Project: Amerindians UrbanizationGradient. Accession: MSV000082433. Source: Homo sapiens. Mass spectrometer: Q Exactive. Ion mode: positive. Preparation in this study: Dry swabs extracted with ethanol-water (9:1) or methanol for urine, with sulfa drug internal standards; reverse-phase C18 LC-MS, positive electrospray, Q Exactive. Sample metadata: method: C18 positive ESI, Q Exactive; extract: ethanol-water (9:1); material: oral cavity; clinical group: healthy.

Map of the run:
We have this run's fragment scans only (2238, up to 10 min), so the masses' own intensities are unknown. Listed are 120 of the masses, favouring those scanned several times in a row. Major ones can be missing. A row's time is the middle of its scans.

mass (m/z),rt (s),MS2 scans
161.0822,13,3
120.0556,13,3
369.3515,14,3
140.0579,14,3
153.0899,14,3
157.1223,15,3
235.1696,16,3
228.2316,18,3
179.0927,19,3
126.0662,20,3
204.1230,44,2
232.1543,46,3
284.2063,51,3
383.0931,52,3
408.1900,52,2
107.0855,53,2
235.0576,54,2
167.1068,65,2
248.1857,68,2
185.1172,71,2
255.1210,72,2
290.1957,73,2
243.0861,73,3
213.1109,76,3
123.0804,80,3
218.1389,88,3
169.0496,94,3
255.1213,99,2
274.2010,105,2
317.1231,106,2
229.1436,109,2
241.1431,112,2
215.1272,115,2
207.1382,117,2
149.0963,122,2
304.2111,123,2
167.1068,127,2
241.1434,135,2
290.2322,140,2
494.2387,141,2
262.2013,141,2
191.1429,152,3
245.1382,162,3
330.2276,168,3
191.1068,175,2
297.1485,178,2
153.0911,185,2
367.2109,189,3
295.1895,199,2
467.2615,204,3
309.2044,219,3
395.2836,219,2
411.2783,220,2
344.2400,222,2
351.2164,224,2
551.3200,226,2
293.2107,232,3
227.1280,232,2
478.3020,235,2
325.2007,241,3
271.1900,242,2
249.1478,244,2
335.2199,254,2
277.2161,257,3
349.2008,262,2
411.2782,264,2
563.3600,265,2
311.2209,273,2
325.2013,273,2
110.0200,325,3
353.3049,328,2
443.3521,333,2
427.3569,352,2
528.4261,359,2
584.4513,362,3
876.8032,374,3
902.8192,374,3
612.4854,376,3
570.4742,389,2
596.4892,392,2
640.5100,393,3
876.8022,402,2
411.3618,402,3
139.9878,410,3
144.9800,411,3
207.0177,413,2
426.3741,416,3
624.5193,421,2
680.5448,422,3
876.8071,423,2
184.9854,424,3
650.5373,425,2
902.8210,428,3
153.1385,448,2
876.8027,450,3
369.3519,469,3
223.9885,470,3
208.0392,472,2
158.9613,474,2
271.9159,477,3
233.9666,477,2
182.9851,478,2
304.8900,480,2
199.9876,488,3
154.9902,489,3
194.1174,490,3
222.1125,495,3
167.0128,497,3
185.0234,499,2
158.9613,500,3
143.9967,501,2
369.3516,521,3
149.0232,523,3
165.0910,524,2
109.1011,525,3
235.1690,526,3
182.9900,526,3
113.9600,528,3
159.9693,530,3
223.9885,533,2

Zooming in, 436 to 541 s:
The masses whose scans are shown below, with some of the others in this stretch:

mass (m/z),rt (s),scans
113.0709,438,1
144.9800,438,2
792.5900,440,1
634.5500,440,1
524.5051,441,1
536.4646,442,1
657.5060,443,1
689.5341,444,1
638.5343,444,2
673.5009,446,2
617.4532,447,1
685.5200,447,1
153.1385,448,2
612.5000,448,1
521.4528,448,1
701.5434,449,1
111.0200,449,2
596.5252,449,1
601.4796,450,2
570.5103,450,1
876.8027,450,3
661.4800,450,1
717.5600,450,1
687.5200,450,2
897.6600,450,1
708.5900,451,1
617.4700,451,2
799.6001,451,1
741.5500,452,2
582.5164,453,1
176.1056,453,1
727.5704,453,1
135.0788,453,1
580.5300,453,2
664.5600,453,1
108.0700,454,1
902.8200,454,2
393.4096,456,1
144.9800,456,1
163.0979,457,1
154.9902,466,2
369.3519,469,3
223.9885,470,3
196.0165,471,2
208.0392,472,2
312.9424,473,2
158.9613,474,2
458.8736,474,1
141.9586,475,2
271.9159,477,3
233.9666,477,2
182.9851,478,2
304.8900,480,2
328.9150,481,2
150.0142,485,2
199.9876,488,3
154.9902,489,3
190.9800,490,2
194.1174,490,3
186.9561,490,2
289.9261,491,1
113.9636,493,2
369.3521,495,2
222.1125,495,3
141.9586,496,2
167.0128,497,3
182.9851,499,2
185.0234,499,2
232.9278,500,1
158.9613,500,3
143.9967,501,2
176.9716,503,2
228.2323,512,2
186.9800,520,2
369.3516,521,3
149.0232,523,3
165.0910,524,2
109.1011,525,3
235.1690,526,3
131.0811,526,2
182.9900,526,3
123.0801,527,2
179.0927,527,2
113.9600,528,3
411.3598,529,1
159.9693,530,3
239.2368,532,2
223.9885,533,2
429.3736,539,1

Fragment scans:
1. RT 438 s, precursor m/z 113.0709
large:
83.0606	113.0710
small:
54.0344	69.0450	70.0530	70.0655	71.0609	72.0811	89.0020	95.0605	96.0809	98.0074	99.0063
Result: The ion is C5H9N2O+.
Ranked candidates for C5H8N2O [M+H]+:
- 2H-pyrimidin-1-ylmethanol, OCN1C=CC=NC1: 0.24
- N#CCCN1COC1 (in silico): 0.03
- not listed: 0.73
Fragment ions:
- m/z 54.0344 C3H4N+ loss of C2H5NO
- m/z 69.0450 C3H5N2+ loss of C2H4O
- m/z 70.0655 C4H8N+ loss of HNCO
- m/z 71.0609 C3H7N2+ loss of C2H2O
- m/z 83.0606 C4H7N2+ loss of CH2O
- m/z 95.0605 C5H7N2+ loss of H2O
- m/z 113.0710 C5H9N2O+ (precursor)

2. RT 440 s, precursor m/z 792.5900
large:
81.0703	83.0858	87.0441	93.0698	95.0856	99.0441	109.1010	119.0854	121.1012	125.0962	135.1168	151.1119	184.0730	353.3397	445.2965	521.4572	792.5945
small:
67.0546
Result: ether phosphatidylcholine; PC O-38:6; C46H82NO7P; [M+H]+.
Fragment ions:
- m/z 67.0546 C5H7+
- m/z 81.0703 C6H9+
- m/z 83.0858 C6H11+
- m/z 87.0441 C4H7O2+
- m/z 93.0698 C7H9+
- m/z 95.0856 C7H11+
- m/z 99.0441 C5H7O2+
- m/z 109.1010 C8H13+
- m/z 119.0854 C9H11+
- m/z 151.1119 C10H15O+
- m/z 184.0730 C5H15NO4P+
- m/z 521.4572 C33H61O4+
- m/z 792.5945 C46H83NO7P+ (precursor)

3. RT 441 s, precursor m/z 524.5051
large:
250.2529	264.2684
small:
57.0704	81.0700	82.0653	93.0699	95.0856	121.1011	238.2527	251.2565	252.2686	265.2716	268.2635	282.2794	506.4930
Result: Likely formula C33H65NO3 ([M+H]+, ion C33H66NO3+). Class: Sphingolipids.
Fragment ions:
- m/z 82.0653 C5H8N+
- m/z 95.0856 C7H11+
- m/z 238.2527 C16H32N+
- m/z 250.2529 C17H32N+
- m/z 264.2684 C18H34N+
- m/z 268.2635 C17H34NO+
- m/z 506.4930 C33H64NO2+ loss of H2O

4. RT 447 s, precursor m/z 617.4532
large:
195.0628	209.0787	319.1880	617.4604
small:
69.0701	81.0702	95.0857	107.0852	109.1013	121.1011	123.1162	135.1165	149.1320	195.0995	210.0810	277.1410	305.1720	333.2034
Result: By mass alone: 109.1013 C8H13+, 95.0857 C7H11+, 81.0702 C6H9+.

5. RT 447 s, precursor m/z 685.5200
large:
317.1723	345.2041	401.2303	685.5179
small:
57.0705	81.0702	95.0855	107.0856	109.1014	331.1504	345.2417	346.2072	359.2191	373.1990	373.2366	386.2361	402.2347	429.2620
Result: By mass alone: 107.0856 C8H11+, 95.0855 C7H11+, 81.0702 C6H9+, 57.0705 C4H9+.

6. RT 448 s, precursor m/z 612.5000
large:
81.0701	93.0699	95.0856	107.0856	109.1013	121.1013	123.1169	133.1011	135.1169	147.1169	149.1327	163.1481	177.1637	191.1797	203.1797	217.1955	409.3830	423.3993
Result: Ranked ion formulas (unconfirmed): C39H66NO4+, score 0.54. The first would be C39H62O4 as [M+NH4]+. Under C39H66NO4+: fragments: 423.3993 C31H51+, 409.3830 C30H49+, 217.1955 C16H25+, 203.1797 C15H23+, 191.1797 C14H23+, 177.1637 C13H21+, 163.1481 C12H19+, 149.1327 C11H17+, 147.1169 C11H15+, 123.1169 C9H15+, 109.1013 C8H13+, 107.0856 C8H11+, 95.0856 C7H11+, 93.0699 C7H9+, 81.0701 C6H9+.

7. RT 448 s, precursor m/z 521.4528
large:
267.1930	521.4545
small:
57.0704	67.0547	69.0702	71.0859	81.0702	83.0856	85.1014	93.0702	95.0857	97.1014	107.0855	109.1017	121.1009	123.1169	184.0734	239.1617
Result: By mass alone: 109.1017 C8H13+, 97.1014 C7H13+, 95.0857 C7H11+, 81.0702 C6H9+. Ranked ion formulas (unconfirmed): C28H61N2O6+, score 0.09.

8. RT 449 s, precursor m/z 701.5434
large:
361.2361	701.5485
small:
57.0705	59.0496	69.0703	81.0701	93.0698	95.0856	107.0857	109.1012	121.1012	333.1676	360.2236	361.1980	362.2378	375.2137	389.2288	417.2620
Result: By mass alone: 109.1012 C8H13+, 107.0857 C8H11+, 95.0856 C7H11+, 93.0698 C7H9+, 81.0701 C6H9+, 59.0496 C3H7O+.

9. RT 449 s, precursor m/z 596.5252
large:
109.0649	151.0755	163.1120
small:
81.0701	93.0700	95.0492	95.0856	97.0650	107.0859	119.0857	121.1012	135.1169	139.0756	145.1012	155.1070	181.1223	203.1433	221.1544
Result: Best ion formula, uncertain: C36H70NO5+. This scan alone may not settle the call.
Fragment ions:
- m/z 81.0701 C6H9+
- m/z 93.0700 C7H9+
- m/z 95.0492 C6H7O+
- m/z 95.0856 C7H11+
- m/z 97.0650 C6H9O+
- m/z 107.0859 C8H11+
- m/z 109.0649 C7H9O+
- m/z 119.0857 C9H11+
- m/z 139.0756 C8H11O2+
- m/z 145.1012 C11H13+
- m/z 151.0755 C9H11O2+
- m/z 155.1070 C9H15O2+
- m/z 163.1120 C11H15O+
- m/z 181.1223 C11H17O2+
- m/z 203.1433 C14H19O+
- m/z 221.1544 C14H21O2+

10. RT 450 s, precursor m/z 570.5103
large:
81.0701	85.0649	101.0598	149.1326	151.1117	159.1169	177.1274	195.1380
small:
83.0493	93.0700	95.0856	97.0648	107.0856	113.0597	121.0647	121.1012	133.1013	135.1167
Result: Best ion formula, uncertain: C34H68NO5+. This scan alone may not settle the call.
Fragment ions:
- m/z 81.0701 C6H9+
- m/z 83.0493 C5H7O+
- m/z 85.0649 C5H9O+
- m/z 93.0700 C7H9+
- m/z 95.0856 C7H11+
- m/z 97.0648 C6H9O+
- m/z 101.0598 C5H9O2+
- m/z 107.0856 C8H11+
- m/z 113.0597 C6H9O2+
- m/z 121.0647 C8H9O+
- m/z 149.1326 C11H17+
- m/z 151.1117 C10H15O+
- m/z 159.1169 C12H15+
- m/z 177.1274 C12H17O+
- m/z 195.1380 C12H19O2+

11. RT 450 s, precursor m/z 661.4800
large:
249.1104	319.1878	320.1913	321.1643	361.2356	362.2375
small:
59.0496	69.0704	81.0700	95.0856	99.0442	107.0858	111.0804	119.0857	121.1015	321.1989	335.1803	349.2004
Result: By mass alone: 119.0857 C9H11+, 111.0804 C7H11O+, 107.0858 C8H11+, 99.0442 C5H7O2+, 95.0856 C7H11+, 81.0700 C6H9+, 69.0704 C5H9+, 59.0496 C3H7O+.

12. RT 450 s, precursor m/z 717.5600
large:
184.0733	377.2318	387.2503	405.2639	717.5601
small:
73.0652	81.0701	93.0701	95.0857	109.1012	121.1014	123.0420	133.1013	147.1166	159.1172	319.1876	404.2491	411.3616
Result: By mass alone: 159.1172 C12H15+, 147.1166 C11H15+, 109.1012 C8H13+, 95.0857 C7H11+, 93.0701 C7H9+, 81.0701 C6H9+, 73.0652 C4H9O+.

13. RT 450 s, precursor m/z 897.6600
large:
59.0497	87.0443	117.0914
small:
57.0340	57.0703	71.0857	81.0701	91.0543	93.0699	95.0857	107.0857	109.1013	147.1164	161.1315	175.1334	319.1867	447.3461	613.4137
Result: By mass alone: 147.1164 C11H15+, 117.0914 C6H13O2+, 109.1013 C8H13+, 107.0857 C8H11+, 95.0857 C7H11+, 93.0699 C7H9+, 87.0443 C4H7O2+, 81.0701 C6H9+, 59.0497 C3H7O+, 57.0340 C3H5O+.

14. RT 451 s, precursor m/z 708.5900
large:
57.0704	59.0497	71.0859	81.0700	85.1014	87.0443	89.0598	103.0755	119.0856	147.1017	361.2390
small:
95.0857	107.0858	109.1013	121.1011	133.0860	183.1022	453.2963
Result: By mass alone: 147.1017 C7H15O3+, 119.0856 C9H11+, 109.1013 C8H13+, 107.0858 C8H11+, 103.0755 C5H11O2+, 95.0857 C7H11+, 89.0598 C4H9O2+, 87.0443 C4H7O2+, 85.1014 C6H13+, 81.0700 C6H9+, 71.0859 C5H11+, 59.0497 C3H7O+, 57.0704 C4H9+. Possible markers: 89.0598 (polyethylene glycol unit).

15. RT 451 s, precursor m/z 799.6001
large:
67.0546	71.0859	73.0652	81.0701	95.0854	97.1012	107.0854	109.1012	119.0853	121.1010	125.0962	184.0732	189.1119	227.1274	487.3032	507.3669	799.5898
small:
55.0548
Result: Best ion formula, uncertain: C44H84N2O8P+. This ion alone may not settle the call.
Fragment ions:
- m/z 55.0548 C4H7+
- m/z 67.0546 C5H7+
- m/z 71.0859 C5H11+
- m/z 73.0652 C4H9O+
- m/z 81.0701 C6H9+
- m/z 95.0854 C7H11+
- m/z 97.1012 C7H13+
- m/z 107.0854 C8H11+
- m/z 109.1012 C8H13+
- m/z 119.0853 C9H11+
- m/z 184.0732 C5H15NO4P+
- m/z 189.1119 C9H17O4+
- m/z 227.1274 C12H19O4+
- m/z 799.5898 C44H84N2O8P+ (precursor)

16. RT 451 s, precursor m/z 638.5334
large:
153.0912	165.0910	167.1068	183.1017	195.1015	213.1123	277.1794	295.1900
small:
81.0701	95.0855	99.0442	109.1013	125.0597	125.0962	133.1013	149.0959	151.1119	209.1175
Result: Ranked ion formulas (unconfirmed): C38H72NO6+, score 0.54. The first would be C38H68O6 as [M+NH4]+. Under C38H72NO6+: assigned product ions: 295.1900 C17H27O4+, 277.1794 C17H25O3+, 213.1123 C11H17O4+, 209.1175 C12H17O3+, 195.1015 C11H15O3+, 183.1017 C10H15O3+, 167.1068 C10H15O2+, 165.0910 C10H13O2+, 153.0912 C9H13O2+, 151.1119 C10H15O+, 149.0959 C10H13O+, 125.0597 C7H9O2+, 109.1013 C8H13+, 99.0442 C5H7O2+, 95.0855 C7H11+, 81.0701 C6H9+.

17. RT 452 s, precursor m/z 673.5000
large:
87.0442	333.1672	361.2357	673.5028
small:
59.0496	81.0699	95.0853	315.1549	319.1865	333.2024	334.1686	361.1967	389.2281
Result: By mass alone: 87.0442 C4H7O2+, 59.0496 C3H7O+.

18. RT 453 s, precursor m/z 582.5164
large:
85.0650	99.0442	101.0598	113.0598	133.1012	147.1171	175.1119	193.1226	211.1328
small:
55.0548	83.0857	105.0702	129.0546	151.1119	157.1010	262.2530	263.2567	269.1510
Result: By mass alone: 157.1010 C12H13+, 151.1119 C10H15O+, 147.1171 C11H15+, 113.0598 C6H9O2+, 105.0702 C8H9+, 101.0598 C5H9O2+, 99.0442 C5H7O2+, 85.0650 C5H9O+, 83.0857 C6H11+, 55.0548 C4H7+.

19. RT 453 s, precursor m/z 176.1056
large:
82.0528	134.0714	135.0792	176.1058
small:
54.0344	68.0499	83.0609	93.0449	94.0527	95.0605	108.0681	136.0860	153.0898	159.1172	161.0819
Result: By mass alone: 134.0714 C7H8N3+, 68.0499 C4H6N+.

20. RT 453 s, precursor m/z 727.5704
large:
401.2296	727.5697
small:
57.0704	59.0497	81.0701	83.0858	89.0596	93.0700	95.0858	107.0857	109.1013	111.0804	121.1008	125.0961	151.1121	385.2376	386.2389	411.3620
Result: By mass alone: 151.1121 C10H15O+, 109.1013 C8H13+, 107.0857 C8H11+, 95.0858 C7H11+, 93.0700 C7H9+, 89.0596 C4H9O2+, 83.0858 C6H11+, 81.0701 C6H9+, 59.0497 C3H7O+, 57.0704 C4H9+.

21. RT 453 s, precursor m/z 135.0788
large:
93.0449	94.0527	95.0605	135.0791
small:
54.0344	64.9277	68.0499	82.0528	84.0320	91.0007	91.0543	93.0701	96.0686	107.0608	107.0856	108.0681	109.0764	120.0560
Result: Mass differences fit HCN to 108.0681. By mass alone: 107.0856 C8H11+, 107.0608 C6H7N2+, 95.0605 C5H7N2+, 93.0701 C7H9+, 93.0449 C5H5N2+, 91.0543 C7H7+, 68.0499 C4H6N+.

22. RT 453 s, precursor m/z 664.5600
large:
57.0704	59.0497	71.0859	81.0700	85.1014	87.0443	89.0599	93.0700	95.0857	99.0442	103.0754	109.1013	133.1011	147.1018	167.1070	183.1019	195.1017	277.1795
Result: By mass alone: 147.1018 C7H15O3+, 109.1013 C8H13+, 103.0754 C5H11O2+, 99.0442 C5H7O2+, 95.0857 C7H11+, 93.0700 C7H9+, 89.0599 C4H9O2+, 87.0443 C4H7O2+, 85.1014 C6H13+, 81.0700 C6H9+, 71.0859 C5H11+, 59.0497 C3H7O+, 57.0704 C4H9+. Possible markers: 89.0599 (polyethylene glycol unit).

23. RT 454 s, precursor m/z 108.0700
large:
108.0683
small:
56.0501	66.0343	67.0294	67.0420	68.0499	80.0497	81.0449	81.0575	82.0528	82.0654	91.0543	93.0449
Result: By mass alone: 93.0449 C5H5N2+, 81.0449 C4H5N2+, 80.0497 C5H6N+, 68.0499 C4H6N+, 67.0294 C3H3N2+, 66.0343 C4H4N+.

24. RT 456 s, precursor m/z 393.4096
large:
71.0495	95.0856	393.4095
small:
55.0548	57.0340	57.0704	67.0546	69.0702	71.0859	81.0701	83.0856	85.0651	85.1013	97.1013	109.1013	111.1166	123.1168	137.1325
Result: Best ion formula, uncertain: C27H53O+.
Ranked candidates for C27H52O [M+H]+:
- CCCCCCCCCCCCCCCCCCCCCCCC=CC(C)=O (in silico): 0.08
- C=CCC(=O)CCCCCCCCCCCCCCCCCCCCCCC (in silico): 0.03
- not listed: 0.89
Fragment ions:
- m/z 55.0548 C4H7+
- m/z 57.0340 C3H5O+
- m/z 57.0704 C4H9+
- m/z 67.0546 C5H7+
- m/z 69.0702 C5H9+
- m/z 71.0495 C4H7O+
- m/z 71.0859 C5H11+
- m/z 81.0701 C6H9+
- m/z 83.0856 C6H11+
- m/z 85.0651 C5H9O+
- m/z 85.1013 C6H13+
- m/z 95.0856 C7H11+
- m/z 97.1013 C7H13+
- m/z 109.1013 C8H13+
- m/z 111.1166 C8H15+
- m/z 123.1168 C9H15+
- m/z 137.1325 C10H17+
- m/z 393.4095 C27H53O+ (precursor)

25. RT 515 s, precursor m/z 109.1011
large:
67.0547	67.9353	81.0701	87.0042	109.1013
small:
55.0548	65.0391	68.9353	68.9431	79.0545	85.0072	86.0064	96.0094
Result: The ion is C8H13+.
Ranked candidates for C8H12 [M+H]+:
- 4-Vinylcyclohexene, C=CC1CC=CCC1: 0.06
- 1,3-Octadiene, C1=CCCCCC=C1: 0.04
- not listed: 0.90
Fragment ions:
- m/z 55.0548 C4H7+ loss of C4H6
- m/z 67.0547 C5H7+ loss of C3H6
- m/z 79.0545 C6H7+ loss of C2H6
- m/z 81.0701 C6H9+ loss of C2H4
- m/z 109.1013 C8H13+ (precursor)

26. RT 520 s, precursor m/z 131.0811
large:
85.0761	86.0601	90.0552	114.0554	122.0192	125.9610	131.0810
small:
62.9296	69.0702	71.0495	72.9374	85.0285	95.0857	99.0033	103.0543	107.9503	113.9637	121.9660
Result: The ion is C5H11N2O2+.
Fragment ions:
- m/z 71.0495 C4H7O+ loss of CH4N2O
- m/z 85.0285 C4H5O2+ loss of CH6N2
- m/z 85.0761 C4H9N2+ loss of CH2O2
- m/z 86.0601 C4H8NO+ loss of CH3NO
- m/z 90.0552 C3H8NO2+ loss of C2H3N
- m/z 114.0554 C5H8NO2+ loss of NH3
- m/z 131.0810 C5H11N2O2+ (precursor)

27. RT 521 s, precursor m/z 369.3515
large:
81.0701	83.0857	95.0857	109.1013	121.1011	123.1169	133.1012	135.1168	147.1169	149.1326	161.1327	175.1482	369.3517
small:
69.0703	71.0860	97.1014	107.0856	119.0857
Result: The ion is C27H45+.
Fragment ions:
- m/z 69.0703 C5H9+
- m/z 71.0860 C5H11+
- m/z 81.0701 C6H9+
- m/z 83.0857 C6H11+
- m/z 95.0857 C7H11+
- m/z 97.1014 C7H13+
- m/z 107.0856 C8H11+
- m/z 109.1013 C8H13+
- m/z 119.0857 C9H11+
- m/z 123.1169 C9H15+
- m/z 147.1169 C11H15+
- m/z 149.1326 C11H17+
- m/z 161.1327 C12H17+
- m/z 175.1482 C13H19+
- m/z 369.3517 C27H45+ (precursor)

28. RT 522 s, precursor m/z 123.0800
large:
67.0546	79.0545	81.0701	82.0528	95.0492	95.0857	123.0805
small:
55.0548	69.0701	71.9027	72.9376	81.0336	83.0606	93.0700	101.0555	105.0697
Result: The ion is C8H11O+.
Fragment ions:
- m/z 55.0548 C4H7+ loss of C4H4O
- m/z 67.0546 C5H7+ loss of C3H4O
- m/z 79.0545 C6H7+ loss of C2H4O
- m/z 81.0336 C5H5O+ loss of C3H6
- m/z 81.0701 C6H9+ loss of C2H2O
- m/z 93.0700 C7H9+ loss of CH2O
- m/z 95.0492 C6H7O+ loss of C2H4
- m/z 95.0857 C7H11+ loss of CO
- m/z 105.0697 C8H9+ loss of H2O

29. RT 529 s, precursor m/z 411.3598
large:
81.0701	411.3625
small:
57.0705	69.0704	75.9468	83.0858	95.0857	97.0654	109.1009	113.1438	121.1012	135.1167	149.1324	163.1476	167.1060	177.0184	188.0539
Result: The ion is C29H47O+.
Ranked candidates for C29H46O [M+H]+:
- Stigmasta-3,5-dien-7-one, CCC(CCC(C)C1CCC2C3C(=O)C=C4C=CCCC4(C)C3CCC12C)C(C)C: 0.14
- CCC(CCC(C)C1CCC2C3CC(=O)C4=CC=CCC4(C)C3CCC12C)C(C)C: 0.04
- Stigmasta-4,6-dien-3-one, CCC(CCC(C)C1CCC2C3C=CC4=CC(=O)CCC4(C)C3CCC12C)C(C)C: 0.03
- not listed: 0.79
Fragment ions:
- m/z 57.0705 C4H9+
- m/z 69.0704 C5H9+
- m/z 81.0701 C6H9+
- m/z 83.0858 C6H11+
- m/z 95.0857 C7H11+
- m/z 97.0654 C6H9O+
- m/z 109.1009 C8H13+
- m/z 149.1324 C11H17+
- m/z 163.1476 C12H19+
- m/z 411.3625 C29H47O+ (precursor)

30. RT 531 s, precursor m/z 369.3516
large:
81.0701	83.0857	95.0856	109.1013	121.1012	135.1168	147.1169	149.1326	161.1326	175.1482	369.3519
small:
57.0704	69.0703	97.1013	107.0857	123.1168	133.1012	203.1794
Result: The ion is C27H45+. Class: Steroids and steroid derivatives.
Fragment ions:
- m/z 57.0704 C4H9+
- m/z 69.0703 C5H9+
- m/z 81.0701 C6H9+
- m/z 83.0857 C6H11+
- m/z 95.0856 C7H11+
- m/z 97.1013 C7H13+
- m/z 107.0857 C8H11+
- m/z 109.1013 C8H13+
- m/z 123.1168 C9H15+
- m/z 147.1169 C11H15+
- m/z 149.1326 C11H17+
- m/z 161.1326 C12H17+
- m/z 175.1482 C13H19+
- m/z 203.1794 C15H23+
- m/z 369.3519 C27H45+ (precursor)

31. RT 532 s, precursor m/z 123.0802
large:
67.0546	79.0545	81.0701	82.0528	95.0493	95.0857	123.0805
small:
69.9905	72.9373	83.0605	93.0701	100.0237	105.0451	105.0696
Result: The ion is C8H11O+.
Fragment ions:
- m/z 67.0546 C5H7+ loss of C3H4O
- m/z 79.0545 C6H7+ loss of C2H4O
- m/z 81.0701 C6H9+ loss of C2H2O
- m/z 93.0701 C7H9+ loss of CH2O
- m/z 95.0493 C6H7O+ loss of C2H4
- m/z 95.0857 C7H11+ loss of CO
- m/z 105.0696 C8H9+ loss of H2O

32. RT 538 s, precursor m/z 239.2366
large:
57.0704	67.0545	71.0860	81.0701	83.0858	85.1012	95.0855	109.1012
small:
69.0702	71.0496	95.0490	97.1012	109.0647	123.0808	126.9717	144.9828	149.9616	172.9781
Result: The ion is C16H31O+. Class: Fatty Acyls.
Fragment ions:
- m/z 57.0704 C4H9+
- m/z 67.0545 C5H7+
- m/z 69.0702 C5H9+
- m/z 71.0496 C4H7O+
- m/z 71.0860 C5H11+
- m/z 81.0701 C6H9+
- m/z 83.0858 C6H11+
- m/z 85.1012 C6H13+
- m/z 95.0855 C7H11+
- m/z 97.1012 C7H13+
- m/z 109.1012 C8H13+

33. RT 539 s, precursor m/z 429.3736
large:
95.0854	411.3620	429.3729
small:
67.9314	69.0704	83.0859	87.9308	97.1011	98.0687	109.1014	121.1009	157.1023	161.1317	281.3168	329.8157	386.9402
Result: The ion is C29H49O2+.
Fragment ions:
- m/z 69.0704 C5H9+
- m/z 83.0859 C6H11+
- m/z 95.0854 C7H11+
- m/z 97.1011 C7H13+
- m/z 109.1014 C8H13+
- m/z 157.1023 C12H13+
- m/z 161.1317 C12H17+
- m/z 411.3620 C29H47O+ loss of H2O
- m/z 429.3729 C29H49O2+ (precursor)

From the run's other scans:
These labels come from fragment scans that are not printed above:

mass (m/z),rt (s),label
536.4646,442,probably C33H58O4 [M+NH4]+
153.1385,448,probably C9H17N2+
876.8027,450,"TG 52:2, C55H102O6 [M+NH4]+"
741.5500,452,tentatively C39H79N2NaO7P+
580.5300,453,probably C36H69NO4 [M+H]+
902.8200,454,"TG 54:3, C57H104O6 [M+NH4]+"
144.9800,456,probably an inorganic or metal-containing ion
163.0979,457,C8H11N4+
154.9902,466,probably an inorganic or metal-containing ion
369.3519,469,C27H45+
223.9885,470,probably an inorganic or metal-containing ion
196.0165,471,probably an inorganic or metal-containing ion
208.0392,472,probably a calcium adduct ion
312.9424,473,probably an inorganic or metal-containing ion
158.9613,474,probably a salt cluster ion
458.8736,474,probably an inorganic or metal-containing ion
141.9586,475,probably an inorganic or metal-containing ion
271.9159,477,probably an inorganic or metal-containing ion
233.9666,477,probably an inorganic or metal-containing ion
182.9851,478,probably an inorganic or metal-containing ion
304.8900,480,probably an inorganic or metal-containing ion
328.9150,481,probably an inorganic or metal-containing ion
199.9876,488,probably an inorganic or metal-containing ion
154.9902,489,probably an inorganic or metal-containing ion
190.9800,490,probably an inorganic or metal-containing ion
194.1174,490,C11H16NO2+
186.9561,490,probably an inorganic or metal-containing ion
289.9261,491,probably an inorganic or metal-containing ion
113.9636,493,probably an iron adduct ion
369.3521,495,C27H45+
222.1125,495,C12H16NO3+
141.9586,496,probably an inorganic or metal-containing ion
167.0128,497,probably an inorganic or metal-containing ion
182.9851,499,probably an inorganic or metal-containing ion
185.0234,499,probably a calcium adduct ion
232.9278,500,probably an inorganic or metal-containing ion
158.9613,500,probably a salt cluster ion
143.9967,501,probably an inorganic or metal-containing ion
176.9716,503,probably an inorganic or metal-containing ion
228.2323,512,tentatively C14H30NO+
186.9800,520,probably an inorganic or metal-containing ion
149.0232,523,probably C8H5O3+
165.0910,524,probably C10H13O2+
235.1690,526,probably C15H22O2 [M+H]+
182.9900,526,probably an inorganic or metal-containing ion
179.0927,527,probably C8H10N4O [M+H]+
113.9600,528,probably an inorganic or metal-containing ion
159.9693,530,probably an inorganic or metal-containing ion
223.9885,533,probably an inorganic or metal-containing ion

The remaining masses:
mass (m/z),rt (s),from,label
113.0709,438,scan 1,C5H9N2O+
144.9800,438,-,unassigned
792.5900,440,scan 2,"PC O-38:6, C46H82NO7P [M+H]+"
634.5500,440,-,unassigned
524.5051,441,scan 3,probably C33H65NO3 [M+H]+
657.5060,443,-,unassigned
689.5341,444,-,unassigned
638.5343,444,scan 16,unassigned
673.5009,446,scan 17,unassigned
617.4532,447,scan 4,unassigned
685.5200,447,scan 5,unassigned
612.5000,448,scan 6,unassigned
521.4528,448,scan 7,unassigned
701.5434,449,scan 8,unassigned
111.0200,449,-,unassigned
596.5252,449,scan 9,tentatively C36H70NO5+
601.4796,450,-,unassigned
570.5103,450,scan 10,tentatively C34H68NO5+
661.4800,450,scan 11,unassigned
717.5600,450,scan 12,unassigned
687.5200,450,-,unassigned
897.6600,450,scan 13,unassigned
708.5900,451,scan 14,unassigned
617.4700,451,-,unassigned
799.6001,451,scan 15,tentatively C44H84N2O8P+
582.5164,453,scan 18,unassigned
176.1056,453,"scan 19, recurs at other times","unassigned (perhaps background, or a peak's tail)"
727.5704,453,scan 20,unassigned
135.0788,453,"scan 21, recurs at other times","unassigned (perhaps background, or a peak's tail)"
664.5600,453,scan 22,unassigned
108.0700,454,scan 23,unassigned
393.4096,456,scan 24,tentatively C27H53O+
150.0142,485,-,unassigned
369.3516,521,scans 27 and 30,C27H45+
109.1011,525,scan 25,C8H13+
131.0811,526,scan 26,C5H11N2O2+
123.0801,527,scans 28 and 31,C8H11O+
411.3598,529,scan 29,C29H47O+
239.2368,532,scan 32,C16H31O+
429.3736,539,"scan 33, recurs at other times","C29H49O2+ (perhaps background, or a peak's tail)"